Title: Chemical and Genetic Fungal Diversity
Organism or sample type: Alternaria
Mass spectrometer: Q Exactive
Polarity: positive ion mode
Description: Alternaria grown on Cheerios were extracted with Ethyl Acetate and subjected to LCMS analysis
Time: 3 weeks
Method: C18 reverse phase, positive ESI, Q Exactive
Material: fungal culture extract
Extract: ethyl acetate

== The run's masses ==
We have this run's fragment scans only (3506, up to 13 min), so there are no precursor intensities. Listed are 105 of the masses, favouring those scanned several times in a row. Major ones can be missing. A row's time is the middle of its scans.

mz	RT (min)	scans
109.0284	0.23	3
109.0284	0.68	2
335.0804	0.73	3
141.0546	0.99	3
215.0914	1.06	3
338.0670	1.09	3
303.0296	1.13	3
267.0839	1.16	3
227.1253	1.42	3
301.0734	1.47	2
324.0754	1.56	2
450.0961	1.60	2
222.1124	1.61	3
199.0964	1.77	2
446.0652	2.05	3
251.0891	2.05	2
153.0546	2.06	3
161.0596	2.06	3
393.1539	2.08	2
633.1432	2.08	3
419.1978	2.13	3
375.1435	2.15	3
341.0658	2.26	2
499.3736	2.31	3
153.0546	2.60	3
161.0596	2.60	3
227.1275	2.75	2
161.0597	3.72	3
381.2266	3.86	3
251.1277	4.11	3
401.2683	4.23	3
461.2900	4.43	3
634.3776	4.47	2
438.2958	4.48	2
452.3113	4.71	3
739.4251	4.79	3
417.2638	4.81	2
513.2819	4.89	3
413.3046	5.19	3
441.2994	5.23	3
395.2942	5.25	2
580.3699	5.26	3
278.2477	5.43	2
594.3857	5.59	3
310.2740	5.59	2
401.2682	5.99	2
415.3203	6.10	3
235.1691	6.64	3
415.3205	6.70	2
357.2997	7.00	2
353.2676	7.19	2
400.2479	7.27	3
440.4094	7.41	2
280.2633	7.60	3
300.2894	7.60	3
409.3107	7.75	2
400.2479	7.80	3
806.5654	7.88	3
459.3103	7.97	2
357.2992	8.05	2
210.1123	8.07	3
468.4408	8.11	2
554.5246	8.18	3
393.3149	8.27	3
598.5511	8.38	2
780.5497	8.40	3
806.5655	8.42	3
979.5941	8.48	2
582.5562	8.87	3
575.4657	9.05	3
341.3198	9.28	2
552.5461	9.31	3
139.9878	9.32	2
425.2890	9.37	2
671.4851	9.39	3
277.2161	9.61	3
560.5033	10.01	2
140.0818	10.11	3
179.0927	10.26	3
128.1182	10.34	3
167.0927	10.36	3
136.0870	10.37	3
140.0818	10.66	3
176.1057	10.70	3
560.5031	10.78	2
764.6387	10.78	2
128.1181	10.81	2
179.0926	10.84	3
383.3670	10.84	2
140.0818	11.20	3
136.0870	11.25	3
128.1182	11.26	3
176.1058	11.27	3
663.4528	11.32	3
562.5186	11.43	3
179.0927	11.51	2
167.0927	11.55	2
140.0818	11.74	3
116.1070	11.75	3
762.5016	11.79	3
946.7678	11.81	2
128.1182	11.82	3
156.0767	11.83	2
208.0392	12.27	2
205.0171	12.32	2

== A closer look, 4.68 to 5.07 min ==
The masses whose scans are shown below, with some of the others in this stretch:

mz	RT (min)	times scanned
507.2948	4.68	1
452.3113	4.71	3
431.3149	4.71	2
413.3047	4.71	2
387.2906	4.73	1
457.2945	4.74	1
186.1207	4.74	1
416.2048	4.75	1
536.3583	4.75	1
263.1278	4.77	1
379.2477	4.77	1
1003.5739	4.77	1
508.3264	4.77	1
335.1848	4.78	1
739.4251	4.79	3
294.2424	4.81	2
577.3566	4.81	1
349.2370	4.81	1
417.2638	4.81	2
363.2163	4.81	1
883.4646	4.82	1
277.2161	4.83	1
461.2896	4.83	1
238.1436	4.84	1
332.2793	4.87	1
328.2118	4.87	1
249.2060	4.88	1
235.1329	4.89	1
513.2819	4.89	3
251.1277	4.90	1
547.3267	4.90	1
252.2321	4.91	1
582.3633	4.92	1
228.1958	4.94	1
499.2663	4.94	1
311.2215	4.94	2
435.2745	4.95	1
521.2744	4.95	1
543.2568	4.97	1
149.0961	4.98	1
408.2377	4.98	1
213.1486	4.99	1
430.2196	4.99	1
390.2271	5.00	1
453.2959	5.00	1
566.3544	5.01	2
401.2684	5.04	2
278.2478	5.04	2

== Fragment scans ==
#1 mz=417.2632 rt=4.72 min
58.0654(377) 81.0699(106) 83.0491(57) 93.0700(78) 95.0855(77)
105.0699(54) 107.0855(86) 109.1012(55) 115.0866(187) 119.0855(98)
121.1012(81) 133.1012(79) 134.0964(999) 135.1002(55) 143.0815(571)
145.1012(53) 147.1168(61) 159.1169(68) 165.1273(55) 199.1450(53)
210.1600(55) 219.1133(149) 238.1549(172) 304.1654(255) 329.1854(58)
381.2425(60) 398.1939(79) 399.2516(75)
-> The ion is C25H37O5+. This scan alone may not settle the call. Some main peaks are unassigned, so the spectrum may be mixed.

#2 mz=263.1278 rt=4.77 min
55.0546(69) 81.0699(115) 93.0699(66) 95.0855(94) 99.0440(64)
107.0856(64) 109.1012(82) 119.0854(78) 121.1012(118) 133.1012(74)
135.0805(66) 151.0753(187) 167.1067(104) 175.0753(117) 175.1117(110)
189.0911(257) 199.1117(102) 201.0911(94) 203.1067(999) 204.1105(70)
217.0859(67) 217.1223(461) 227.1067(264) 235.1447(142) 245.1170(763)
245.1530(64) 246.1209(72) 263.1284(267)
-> The ion is C15H19O4+. Confidence 1.00.
Candidates for C15H18O4 [M+H]+, with the chance of each:
  CC(=CCC1=CC(=O)C(C)=C(C)C1=O)CCC(=O)O, p=0.09
  Cc1c(O)cc(C=CC2(C)CCC(=O)O2)c(O)c1C, p=0.08
  none of these, p=0.83
Peaks:
  263.1284 precursor
  245.1170 C15H17O3+ (H2O lost)
  227.1067 C15H15O2+ (2 H2O lost)
  217.1223 C14H17O2+ (CH2O2 lost)
  217.0859 C13H13O3+ (C2H6O lost)
  203.1067 C13H15O2+ (C2H4O2 lost)
  201.0911 C13H13O2+ (C2H6O2 lost)
  199.1117 C14H15O+ (CH2O2 + H2O lost)
  189.0911 C12H13O2+ (C3H6O2 lost)
  175.1117 C12H15O+ (C3H4O3 lost)
  175.0753 C11H11O2+ (C4H8O2 lost)
  167.1067 C10H15O2+ (C5H4O2 lost)
  151.0753 C9H11O2+
  135.0805 C9H11O+
  133.1012 C10H13+
  119.0854 C9H11+
  109.1012 C8H13+
  107.0856 C8H11+
  99.0440 C5H7O2+
  95.0855 C7H11+
  93.0699 C7H9+
  81.0699 C6H9+
  55.0546 C4H7+

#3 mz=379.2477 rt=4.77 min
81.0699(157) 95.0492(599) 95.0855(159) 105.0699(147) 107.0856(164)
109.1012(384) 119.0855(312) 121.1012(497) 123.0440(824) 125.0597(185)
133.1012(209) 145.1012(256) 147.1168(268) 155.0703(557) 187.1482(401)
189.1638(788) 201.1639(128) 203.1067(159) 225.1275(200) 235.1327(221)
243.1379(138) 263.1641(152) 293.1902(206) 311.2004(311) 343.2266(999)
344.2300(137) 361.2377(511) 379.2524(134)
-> The ion is C22H35O5+. Confidence 1.00.
Peaks:
  361.2377 C22H33O4+ (H2O lost)
  343.2266 C22H31O3+ (2 H2O lost)
  311.2004 C21H27O2+
  293.1902 C21H25O+
  263.1641 C16H23O3+
  235.1327 C14H19O3+
  203.1067 C13H15O2+
  201.1639 C15H21+
  189.1638 C14H21+
  187.1482 C14H19+
  155.0703 C8H11O3+
  147.1168 C11H15+
  145.1012 C11H13+
  133.1012 C10H13+
  125.0597 C7H9O2+
  123.0440 C7H7O2+
  119.0855 C9H11+
  109.1012 C8H13+
  107.0856 C8H11+
  105.0699 C8H9+
  95.0855 C7H11+
  95.0492 C6H7O+
  81.0699 C6H9+

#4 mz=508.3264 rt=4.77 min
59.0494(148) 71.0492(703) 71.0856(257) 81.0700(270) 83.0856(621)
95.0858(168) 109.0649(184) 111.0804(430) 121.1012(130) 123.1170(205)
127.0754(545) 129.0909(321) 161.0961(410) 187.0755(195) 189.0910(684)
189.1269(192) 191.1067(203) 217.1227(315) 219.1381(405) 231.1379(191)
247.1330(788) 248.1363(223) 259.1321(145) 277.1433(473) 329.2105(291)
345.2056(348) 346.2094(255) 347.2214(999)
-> Ion formula probably C28H46NO7+. Confidence 0.88.
Peaks:
  347.2214 C21H31O4+
  345.2056 C21H29O4+
  329.2105 C21H29O3+
  277.1433 C16H21O4+
  259.1321 C16H19O3+
  247.1330 C15H19O3+
  231.1379 C15H19O2+
  219.1381 C14H19O2+
  217.1227 C14H17O2+
  191.1067 C12H15O2+
  189.1269 C13H17O+
  189.0910 C12H13O2+
  187.0755 C12H11O2+
  161.0961 C11H13O+
  129.0909 C7H13O2+
  127.0754 C7H11O2+
  123.1170 C9H15+
  111.0804 C7H11O+
  109.0649 C7H9O+
  95.0858 C7H11+
  83.0856 C6H11+
  81.0700 C6H9+
  71.0856 C5H11+
  71.0492 C4H7O+
  59.0494 C3H7O+

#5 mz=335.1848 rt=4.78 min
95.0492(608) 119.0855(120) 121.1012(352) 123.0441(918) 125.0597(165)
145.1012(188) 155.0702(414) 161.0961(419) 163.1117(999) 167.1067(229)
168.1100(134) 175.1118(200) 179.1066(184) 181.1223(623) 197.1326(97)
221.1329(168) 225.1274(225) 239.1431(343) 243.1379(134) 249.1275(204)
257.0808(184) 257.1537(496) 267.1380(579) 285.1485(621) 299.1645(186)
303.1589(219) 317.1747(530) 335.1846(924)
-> The ion is C19H27O5+. Confidence 1.00.
Peaks:
  335.1846 precursor
  317.1747 C19H25O4+ (H2O lost)
  303.1589 C18H23O4+ (CH4O lost)
  299.1645 C19H23O3+ (2 H2O lost)
  285.1485 C18H21O3+
  267.1380 C18H19O2+
  257.1537 C17H21O2+ (C2H6O3 lost)
  249.1275 C18H17O+
  243.1379 C16H19O2+ (C3H8O3 lost)
  239.1431 C17H19O+
  225.1274 C16H17O+
  221.1329 C17H17+
  197.1326 C15H17+
  181.1223 C11H17O2+
  179.1066 C11H15O2+
  175.1118 C12H15O+
  167.1067 C10H15O2+
  163.1117 C11H15O+
  161.0961 C11H13O+
  155.0702 C8H11O3+
  145.1012 C11H13+
  125.0597 C7H9O2+
  123.0441 C7H7O2+
  119.0855 C9H11+
  95.0492 C6H7O+

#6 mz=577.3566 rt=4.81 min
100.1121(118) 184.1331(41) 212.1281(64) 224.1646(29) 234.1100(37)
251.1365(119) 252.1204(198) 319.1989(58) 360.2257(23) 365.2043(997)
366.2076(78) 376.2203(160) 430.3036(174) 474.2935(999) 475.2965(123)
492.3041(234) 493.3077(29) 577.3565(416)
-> C28H50N4NaO7+; most likely C28H50N4O7 as [M+Na]+. No structure assigned. Confidence 0.94.
Peaks:
  577.3565 precursor
  492.3041 C24H43N3NaO6+ (C4H7NO lost)
  474.2935 C24H41N3NaO5+
  430.3036 C23H41N3NaO3+
  376.2203 C18H31N3NaO4+
  365.2043 C17H30N2NaO5+
  319.1989 C16H28N2NaO3+
  252.1204 C11H19NNaO4+
  251.1365 C11H20N2NaO3+
  212.1281 C11H18NO3+
  184.1331 C10H18NO2+
  100.1121 C6H14N+

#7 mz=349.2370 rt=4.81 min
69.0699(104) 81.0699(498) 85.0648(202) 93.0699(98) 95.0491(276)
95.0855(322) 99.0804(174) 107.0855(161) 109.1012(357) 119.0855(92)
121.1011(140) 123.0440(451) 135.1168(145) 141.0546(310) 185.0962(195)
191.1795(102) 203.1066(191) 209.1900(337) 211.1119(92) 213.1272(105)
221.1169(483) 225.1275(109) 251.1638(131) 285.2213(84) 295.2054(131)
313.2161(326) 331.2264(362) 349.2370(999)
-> C21H33O4+; most likely C21H32O4 as [M+H]+. No structure assigned. Confidence 0.81. Class: Prenol lipids.
Peaks:
  349.2370 precursor
  331.2264 C21H31O3+ (H2O lost)
  313.2161 C21H29O2+ (2 H2O lost)
  295.2054 C21H27O+ (3 H2O lost)
  285.2213 C20H29O+ (CH2O2 + H2O lost)
  251.1638 C15H23O3+ (C6H10O lost)
  221.1169 C13H17O3+
  209.1900 C14H25O+
  203.1066 C13H15O2+
  191.1795 C14H23+
  185.0962 C13H13O+
  141.0546 C7H9O3+
  135.1168 C10H15+
  123.0440 C7H7O2+
  119.0855 C9H11+
  109.1012 C8H13+
  107.0855 C8H11+
  99.0804 C6H11O+
  95.0855 C7H11+
  95.0491 C6H7O+
  93.0699 C7H9+
  85.0648 C5H9O+
  81.0699 C6H9+
  69.0699 C5H9+

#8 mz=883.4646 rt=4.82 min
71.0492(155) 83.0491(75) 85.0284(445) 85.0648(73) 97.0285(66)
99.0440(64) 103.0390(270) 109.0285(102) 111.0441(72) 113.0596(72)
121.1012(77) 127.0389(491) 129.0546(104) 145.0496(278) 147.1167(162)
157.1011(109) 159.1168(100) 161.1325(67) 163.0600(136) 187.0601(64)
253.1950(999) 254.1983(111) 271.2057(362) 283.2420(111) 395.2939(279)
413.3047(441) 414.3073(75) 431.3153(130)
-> Ion formula probably C45H71O17+. Confidence 0.60.
Peaks:
  431.3153 C27H43O4+
  413.3047 C27H41O3+
  395.2939 C27H39O2+
  283.2420 C21H31+
  271.2057 C19H27O+
  253.1950 C19H25+
  187.0601 C8H11O5+
  163.0600 C6H11O5+
  161.1325 C12H17+
  159.1168 C12H15+
  157.1011 C12H13+
  147.1167 C11H15+
  145.0496 C6H9O4+
  129.0546 C6H9O3+
  127.0389 C6H7O3+
  113.0596 C6H9O2+
  111.0441 C6H7O2+
  109.0285 C6H5O2+
  103.0390 C4H7O3+
  99.0440 C5H7O2+
  97.0285 C5H5O2+
  85.0648 C5H9O+
  85.0284 C4H5O2+
  83.0491 C5H7O+
  71.0492 C4H7O+

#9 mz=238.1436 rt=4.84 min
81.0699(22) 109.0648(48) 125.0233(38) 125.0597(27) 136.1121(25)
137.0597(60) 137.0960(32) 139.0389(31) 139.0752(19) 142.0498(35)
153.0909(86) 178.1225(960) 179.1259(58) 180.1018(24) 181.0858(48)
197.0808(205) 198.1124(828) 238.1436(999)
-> Ion formula probably C13H20NO3+. Confidence 0.62.
Peaks:
  238.1436 precursor
  198.1124 C10H16NO3+ (C3H4 lost)
  181.0858 C10H13O3+ (C3H7N lost)
  178.1225 C11H16NO+ (C2H4O2 lost)
  153.0909 C9H13O2+ (C4H7NO lost)
  137.0597 C8H9O2+
  109.0648 C7H9O+

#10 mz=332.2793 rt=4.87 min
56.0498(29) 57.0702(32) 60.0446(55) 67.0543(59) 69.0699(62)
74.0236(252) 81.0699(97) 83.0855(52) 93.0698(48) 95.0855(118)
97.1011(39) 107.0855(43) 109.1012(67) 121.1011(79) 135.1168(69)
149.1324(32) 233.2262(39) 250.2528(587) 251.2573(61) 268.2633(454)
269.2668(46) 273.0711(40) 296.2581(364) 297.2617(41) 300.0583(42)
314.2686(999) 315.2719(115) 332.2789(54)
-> C18H38NO4+; most likely C18H37NO4 as [M+H]+. No structure assigned. Confidence 1.00. Class: Fatty Acyls.
Candidates for C18H37NO4 [M+H]+, with the chance of each:
  Simplifungin, CCCCCCC(O)CCCCCCCCC(O)C(N)C(=O)O, p=0.10
  CCCCCCCCCCCCCC(O)CC(O)C(N)C(=O)O (in silico), p=0.03
  none of these, p=0.87
Peaks:
  332.2789 precursor
  314.2686 C18H36NO3+ (H2O lost)
  296.2581 C18H34NO2+ (2 H2O lost)
  268.2633 C17H34NO+ (CH2O2 + H2O lost)
  250.2528 C17H32N+
  135.1168 C10H15+
  109.1012 C8H13+
  107.0855 C8H11+
  95.0855 C7H11+
  93.0698 C7H9+
  83.0855 C6H11+
  81.0699 C6H9+
  74.0236 C2H4NO2+
  69.0699 C5H9+
  67.0543 C5H7+
  60.0446 C2H6NO+

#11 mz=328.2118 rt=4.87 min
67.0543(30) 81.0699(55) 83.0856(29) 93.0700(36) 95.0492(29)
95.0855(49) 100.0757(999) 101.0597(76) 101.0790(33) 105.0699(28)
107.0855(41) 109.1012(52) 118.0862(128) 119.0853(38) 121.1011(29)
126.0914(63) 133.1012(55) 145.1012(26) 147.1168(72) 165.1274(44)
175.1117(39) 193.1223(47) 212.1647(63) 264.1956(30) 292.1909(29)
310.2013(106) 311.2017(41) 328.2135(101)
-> The ion is C17H30NO5+. Confidence 0.98.
Peaks:
  328.2135 precursor
  310.2013 C17H28NO4+ (H2O lost)
  212.1647 C12H22NO2+
  193.1223 C12H17O2+
  165.1274 C11H17O+
  147.1168 C11H15+
  133.1012 C10H13+
  126.0914 C7H12NO+
  118.0862 C5H12NO2+
  109.1012 C8H13+
  107.0855 C8H11+
  101.0597 C5H9O2+
  100.0757 C5H10NO+
  95.0855 C7H11+
  81.0699 C6H9+

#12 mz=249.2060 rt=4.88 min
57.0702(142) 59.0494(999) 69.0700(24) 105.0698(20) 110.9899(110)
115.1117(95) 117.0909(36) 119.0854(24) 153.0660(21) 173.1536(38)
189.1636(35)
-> C13H29O4+; most likely C13H28O4 as [M+H]+. No structure assigned. Confidence 0.95.
Peaks:
  115.1117 C7H15O+
  59.0494 C3H7O+
  57.0702 C4H9+

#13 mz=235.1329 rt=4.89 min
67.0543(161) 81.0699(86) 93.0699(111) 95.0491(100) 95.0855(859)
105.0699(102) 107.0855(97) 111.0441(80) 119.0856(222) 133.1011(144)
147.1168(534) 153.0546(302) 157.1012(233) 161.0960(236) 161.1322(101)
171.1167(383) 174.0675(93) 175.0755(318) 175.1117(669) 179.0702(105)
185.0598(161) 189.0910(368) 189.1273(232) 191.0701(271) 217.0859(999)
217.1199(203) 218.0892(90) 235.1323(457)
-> The ion is C14H19O3+. Confidence 1.00.
Peaks:
  235.1323 precursor
  191.0701 C11H11O3+ (C3H8 lost)
  189.1273 C13H17O+ (CH2O2 lost)
  189.0910 C12H13O2+ (C2H6O lost)
  179.0702 C10H11O3+ (C4H8 lost)
  175.1117 C12H15O+ (C2H4O2 lost)
  175.0755 C11H11O2+ (C3H8O lost)
  171.1167 C13H15+ (CH2O2 + H2O lost)
  161.1322 C12H17+ (C2H2O3 lost)
  161.0960 C11H13O+ (C3H6O2 lost)
  157.1012 C12H13+ (C2H6O3 lost)
  153.0546 C8H9O3+ (C6H10 lost)
  147.1168 C11H15+ (C3H4O3 lost)
  133.1011 C10H13+
  119.0856 C9H11+
  111.0441 C6H7O2+
  107.0855 C8H11+
  105.0699 C8H9+
  95.0855 C7H11+
  95.0491 C6H7O+
  93.0699 C7H9+
  81.0699 C6H9+
  67.0543 C5H7+

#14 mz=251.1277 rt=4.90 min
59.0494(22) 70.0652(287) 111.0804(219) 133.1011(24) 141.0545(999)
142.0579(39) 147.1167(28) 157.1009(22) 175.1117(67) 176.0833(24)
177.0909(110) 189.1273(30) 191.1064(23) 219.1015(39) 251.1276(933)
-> Formula C14H18O4 ([M+H]+), rings plus double bonds: 6. No structure assigned.
Peaks:
  251.1276 precursor
  177.0909 C11H13O2+ (C3H6O2 lost)
  175.1117 C12H15O+ (C2H4O3 lost)
  141.0545 C7H9O3+
  111.0804 C7H11O+

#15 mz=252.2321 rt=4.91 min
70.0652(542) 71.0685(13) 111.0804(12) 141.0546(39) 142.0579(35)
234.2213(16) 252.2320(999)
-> The ion is C16H30NO+. Confidence 0.98.
Peaks:
  252.2320 precursor
  70.0652 C4H8N+

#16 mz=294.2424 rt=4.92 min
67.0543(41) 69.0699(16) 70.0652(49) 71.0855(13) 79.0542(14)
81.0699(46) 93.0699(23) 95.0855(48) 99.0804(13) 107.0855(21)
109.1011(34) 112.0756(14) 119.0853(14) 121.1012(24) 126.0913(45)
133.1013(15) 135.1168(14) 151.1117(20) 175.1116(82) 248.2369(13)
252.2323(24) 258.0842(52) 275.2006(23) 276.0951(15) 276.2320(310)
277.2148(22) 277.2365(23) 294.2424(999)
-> The ion is C18H32NO2+. Confidence 1.00.
Peaks:
  294.2424 precursor
  276.2320 C18H30NO+ (H2O lost)
  252.2323 C16H30NO+ (C2H2O lost)
  248.2369 C17H30N+ (CH2O2 lost)
  151.1117 C10H15O+
  135.1168 C10H15+
  133.1013 C10H13+
  126.0913 C7H12NO+
  119.0853 C9H11+
  112.0756 C6H10NO+
  109.1011 C8H13+
  107.0855 C8H11+
  99.0804 C6H11O+
  95.0855 C7H11+
  93.0699 C7H9+
  81.0699 C6H9+
  79.0542 C6H7+
  71.0855 C5H11+
  70.0652 C4H8N+
  69.0699 C5H9+
  67.0543 C5H7+

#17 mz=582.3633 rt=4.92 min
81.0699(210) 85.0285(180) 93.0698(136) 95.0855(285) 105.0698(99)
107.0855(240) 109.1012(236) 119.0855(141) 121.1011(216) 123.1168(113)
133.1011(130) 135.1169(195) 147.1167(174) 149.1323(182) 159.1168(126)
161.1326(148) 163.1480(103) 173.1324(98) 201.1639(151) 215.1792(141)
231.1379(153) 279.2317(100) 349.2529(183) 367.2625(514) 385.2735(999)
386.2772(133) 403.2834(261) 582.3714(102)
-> C31H52NO9+; most likely C31H48O9 as [M+NH4]+. No structure assigned. Confidence 0.94.
Peaks:
  403.2834 C25H39O4+
  385.2735 C25H37O3+
  279.2317 C18H31O2+
  231.1379 C15H19O2+
  215.1792 C16H23+
  201.1639 C15H21+
  173.1324 C13H17+
  163.1480 C12H19+
  161.1326 C12H17+
  159.1168 C12H15+
  149.1323 C11H17+
  147.1167 C11H15+
  135.1169 C10H15+
  133.1011 C10H13+
  123.1168 C9H15+
  119.0855 C9H11+
  109.1012 C8H13+
  107.0855 C8H11+
  105.0698 C8H9+
  95.0855 C7H11+
  93.0698 C7H9+
  85.0285 C4H5O2+
  81.0699 C6H9+

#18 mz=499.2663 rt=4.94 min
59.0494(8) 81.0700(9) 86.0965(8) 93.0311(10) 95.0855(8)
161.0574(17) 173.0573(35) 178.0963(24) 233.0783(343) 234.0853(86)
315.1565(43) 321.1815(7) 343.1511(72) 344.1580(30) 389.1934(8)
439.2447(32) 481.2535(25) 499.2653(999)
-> C27H40NaO7+; most likely C27H40O7 as [M+Na]+. No structure assigned. Confidence 0.99.
Candidates for C27H40O7 [M+Na]+, with the chance of each:
  asnovolin I, COC(=O)CCC1(C)C(C(C)(C)O)CCC(C)C12CC1(C)C(C)=C(C(=O)OC)C(=O)C(C)=C1O2, p=0.13
  none of these, p=0.87
Peaks:
  499.2653 precursor
  439.2447 C25H36NaO5+ (C2H4O2 lost)
  343.1511 C18H24NaO5+
  315.1565 C17H24NaO4+
  234.0853 C11H15NaO4+•
  233.0783 C11H14NaO4+
  173.0573 C9H10NaO2+
  161.0574 C8H10NaO2+

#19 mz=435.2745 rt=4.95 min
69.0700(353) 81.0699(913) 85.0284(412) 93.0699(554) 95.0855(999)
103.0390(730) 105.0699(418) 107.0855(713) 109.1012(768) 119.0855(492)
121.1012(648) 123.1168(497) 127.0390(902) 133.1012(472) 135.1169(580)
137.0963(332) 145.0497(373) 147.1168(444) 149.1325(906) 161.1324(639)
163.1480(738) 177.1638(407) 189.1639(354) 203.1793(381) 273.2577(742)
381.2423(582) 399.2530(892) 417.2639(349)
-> The ion is C25H39O6+. Confidence 0.98.
Peaks:
  417.2639 C25H37O5+ (H2O lost)
  399.2530 C25H35O4+ (2 H2O lost)
  381.2423 C25H33O3+ (3 H2O lost)
  273.2577 C20H33+
  203.1793 C15H23+
  189.1639 C14H21+
  177.1638 C13H21+
  163.1480 C12H19+
  161.1324 C12H17+
  149.1325 C11H17+
  147.1168 C11H15+
  145.0497 C6H9O4+
  137.0963 C9H13O+
  135.1169 C10H15+
  133.1012 C10H13+
  127.0390 C6H7O3+
  123.1168 C9H15+
  119.0855 C9H11+
  109.1012 C8H13+
  107.0855 C8H11+
  105.0699 C8H9+
  103.0390 C4H7O3+
  95.0855 C7H11+
  93.0699 C7H9+
  85.0284 C4H5O2+
  81.0699 C6H9+
  69.0700 C5H9+

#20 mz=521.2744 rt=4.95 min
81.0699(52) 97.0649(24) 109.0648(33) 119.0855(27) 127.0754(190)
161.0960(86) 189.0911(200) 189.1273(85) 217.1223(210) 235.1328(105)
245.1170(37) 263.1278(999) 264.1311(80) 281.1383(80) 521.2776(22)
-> Ion formula probably C28H41O9+. Confidence 0.89.
Peaks:
  521.2776 precursor
  281.1383 C15H21O5+
  263.1278 C15H19O4+
  235.1328 C14H19O3+
  217.1223 C14H17O2+
  189.1273 C13H17O+
  189.0911 C12H13O2+
  161.0960 C11H13O+
  127.0754 C7H11O2+
  81.0699 C6H9+

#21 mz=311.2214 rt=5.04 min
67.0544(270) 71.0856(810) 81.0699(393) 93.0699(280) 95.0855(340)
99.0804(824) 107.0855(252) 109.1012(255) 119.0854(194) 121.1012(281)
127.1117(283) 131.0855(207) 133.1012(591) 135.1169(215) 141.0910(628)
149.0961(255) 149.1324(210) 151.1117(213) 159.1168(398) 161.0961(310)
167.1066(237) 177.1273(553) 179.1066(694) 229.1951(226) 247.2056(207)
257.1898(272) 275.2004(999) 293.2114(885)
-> The ion is C18H31O4+. Confidence 1.00.
Peaks:
  293.2114 C18H29O3+ (H2O lost)
  275.2004 C18H27O2+ (2 H2O lost)
  257.1898 C18H25O+ (3 H2O lost)
  247.2056 C17H27O+ (CH2O2 + H2O lost)
  229.1951 C17H25+
  179.1066 C11H15O2+
  177.1273 C12H17O+
  167.1066 C10H15O2+
  161.0961 C11H13O+
  159.1168 C12H15+
  151.1117 C10H15O+
  149.1324 C11H17+
  149.0961 C10H13O+
  141.0910 C8H13O2+
  135.1169 C10H15+
  133.1012 C10H13+
  131.0855 C10H11+
  127.1117 C8H15O+
  119.0854 C9H11+
  109.1012 C8H13+
  107.0855 C8H11+
  99.0804 C6H11O+
  95.0855 C7H11+
  93.0699 C7H9+
  81.0699 C6H9+
  71.0856 C5H11+
  67.0544 C5H7+

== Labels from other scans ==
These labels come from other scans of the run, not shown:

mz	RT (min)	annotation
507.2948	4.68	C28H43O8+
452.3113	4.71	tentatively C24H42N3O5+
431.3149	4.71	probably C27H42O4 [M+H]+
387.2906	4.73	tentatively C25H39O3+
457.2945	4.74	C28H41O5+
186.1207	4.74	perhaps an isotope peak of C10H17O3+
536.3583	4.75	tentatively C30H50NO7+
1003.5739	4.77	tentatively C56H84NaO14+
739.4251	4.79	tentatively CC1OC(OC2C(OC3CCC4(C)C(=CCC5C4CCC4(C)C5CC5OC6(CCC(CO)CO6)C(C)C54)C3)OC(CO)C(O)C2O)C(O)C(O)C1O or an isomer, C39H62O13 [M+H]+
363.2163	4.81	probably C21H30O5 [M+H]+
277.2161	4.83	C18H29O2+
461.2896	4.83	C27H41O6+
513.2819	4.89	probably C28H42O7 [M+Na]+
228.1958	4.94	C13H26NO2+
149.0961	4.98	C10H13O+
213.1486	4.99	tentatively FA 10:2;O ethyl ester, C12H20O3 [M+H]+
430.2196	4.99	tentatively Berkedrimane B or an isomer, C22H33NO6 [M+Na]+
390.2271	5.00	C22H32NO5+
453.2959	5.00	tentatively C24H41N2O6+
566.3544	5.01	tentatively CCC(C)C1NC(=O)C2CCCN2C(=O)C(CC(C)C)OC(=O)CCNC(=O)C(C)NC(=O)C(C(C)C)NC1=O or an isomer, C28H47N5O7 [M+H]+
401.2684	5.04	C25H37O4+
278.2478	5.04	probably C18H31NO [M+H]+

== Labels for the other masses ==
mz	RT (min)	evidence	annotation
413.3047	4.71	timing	probably [M+H-H2O]+ of the molecule that gives 431.3149 (C27H42O4)
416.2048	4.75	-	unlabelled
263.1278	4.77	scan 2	C15H19O4+
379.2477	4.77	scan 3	C22H35O5+
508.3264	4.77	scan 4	tentatively C28H46NO7+
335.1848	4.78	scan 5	C19H27O5+
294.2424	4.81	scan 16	C18H32NO2+
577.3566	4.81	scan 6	probably C28H50N4O7 [M+Na]+
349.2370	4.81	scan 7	probably C21H32O4 [M+H]+
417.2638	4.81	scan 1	probably C25H37O5+ (the spectrum may be mixed)
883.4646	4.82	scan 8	tentatively C45H71O17+
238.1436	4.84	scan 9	tentatively C13H20NO3+
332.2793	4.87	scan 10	probably C18H37NO4 [M+H]+
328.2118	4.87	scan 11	C17H30NO5+
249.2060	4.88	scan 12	probably C13H28O4 [M+H]+
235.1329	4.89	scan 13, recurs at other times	C14H19O3+ (perhaps background, or a peak's tail)
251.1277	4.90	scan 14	probably C14H18O4 [M+H]+
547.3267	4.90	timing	probably [M+H-H2O]+ of the molecule that gives 582.3633 (C31H48O9)
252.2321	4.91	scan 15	C16H30NO+
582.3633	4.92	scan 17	probably C31H48O9 [M+NH4]+
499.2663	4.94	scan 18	probably C27H40O7 [M+Na]+
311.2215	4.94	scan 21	C18H31O4+
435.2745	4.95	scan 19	C25H39O6+
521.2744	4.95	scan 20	tentatively C28H41O9+
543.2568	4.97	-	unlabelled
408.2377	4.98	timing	probably [M+H]+ of the molecule that gives 430.2196 (tentatively Berkedrimane B or an isomer)

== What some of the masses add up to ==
- At 4.71 min, 2 masses probably come from one molecule, C27H42O4: 431.3149 [M+H]+ and 413.3047 [M+H-H2O]+.
- At 4.92 min, 2 masses probably come from one molecule, C31H48O9: 582.3633 [M+NH4]+ and 547.3267 [M+H-H2O]+.
- At 4.99 min, 2 masses probably come from one molecule, tentatively Berkedrimane B or an isomer (C22H33NO6): 430.2196 [M+Na]+ and 408.2377 [M+H]+.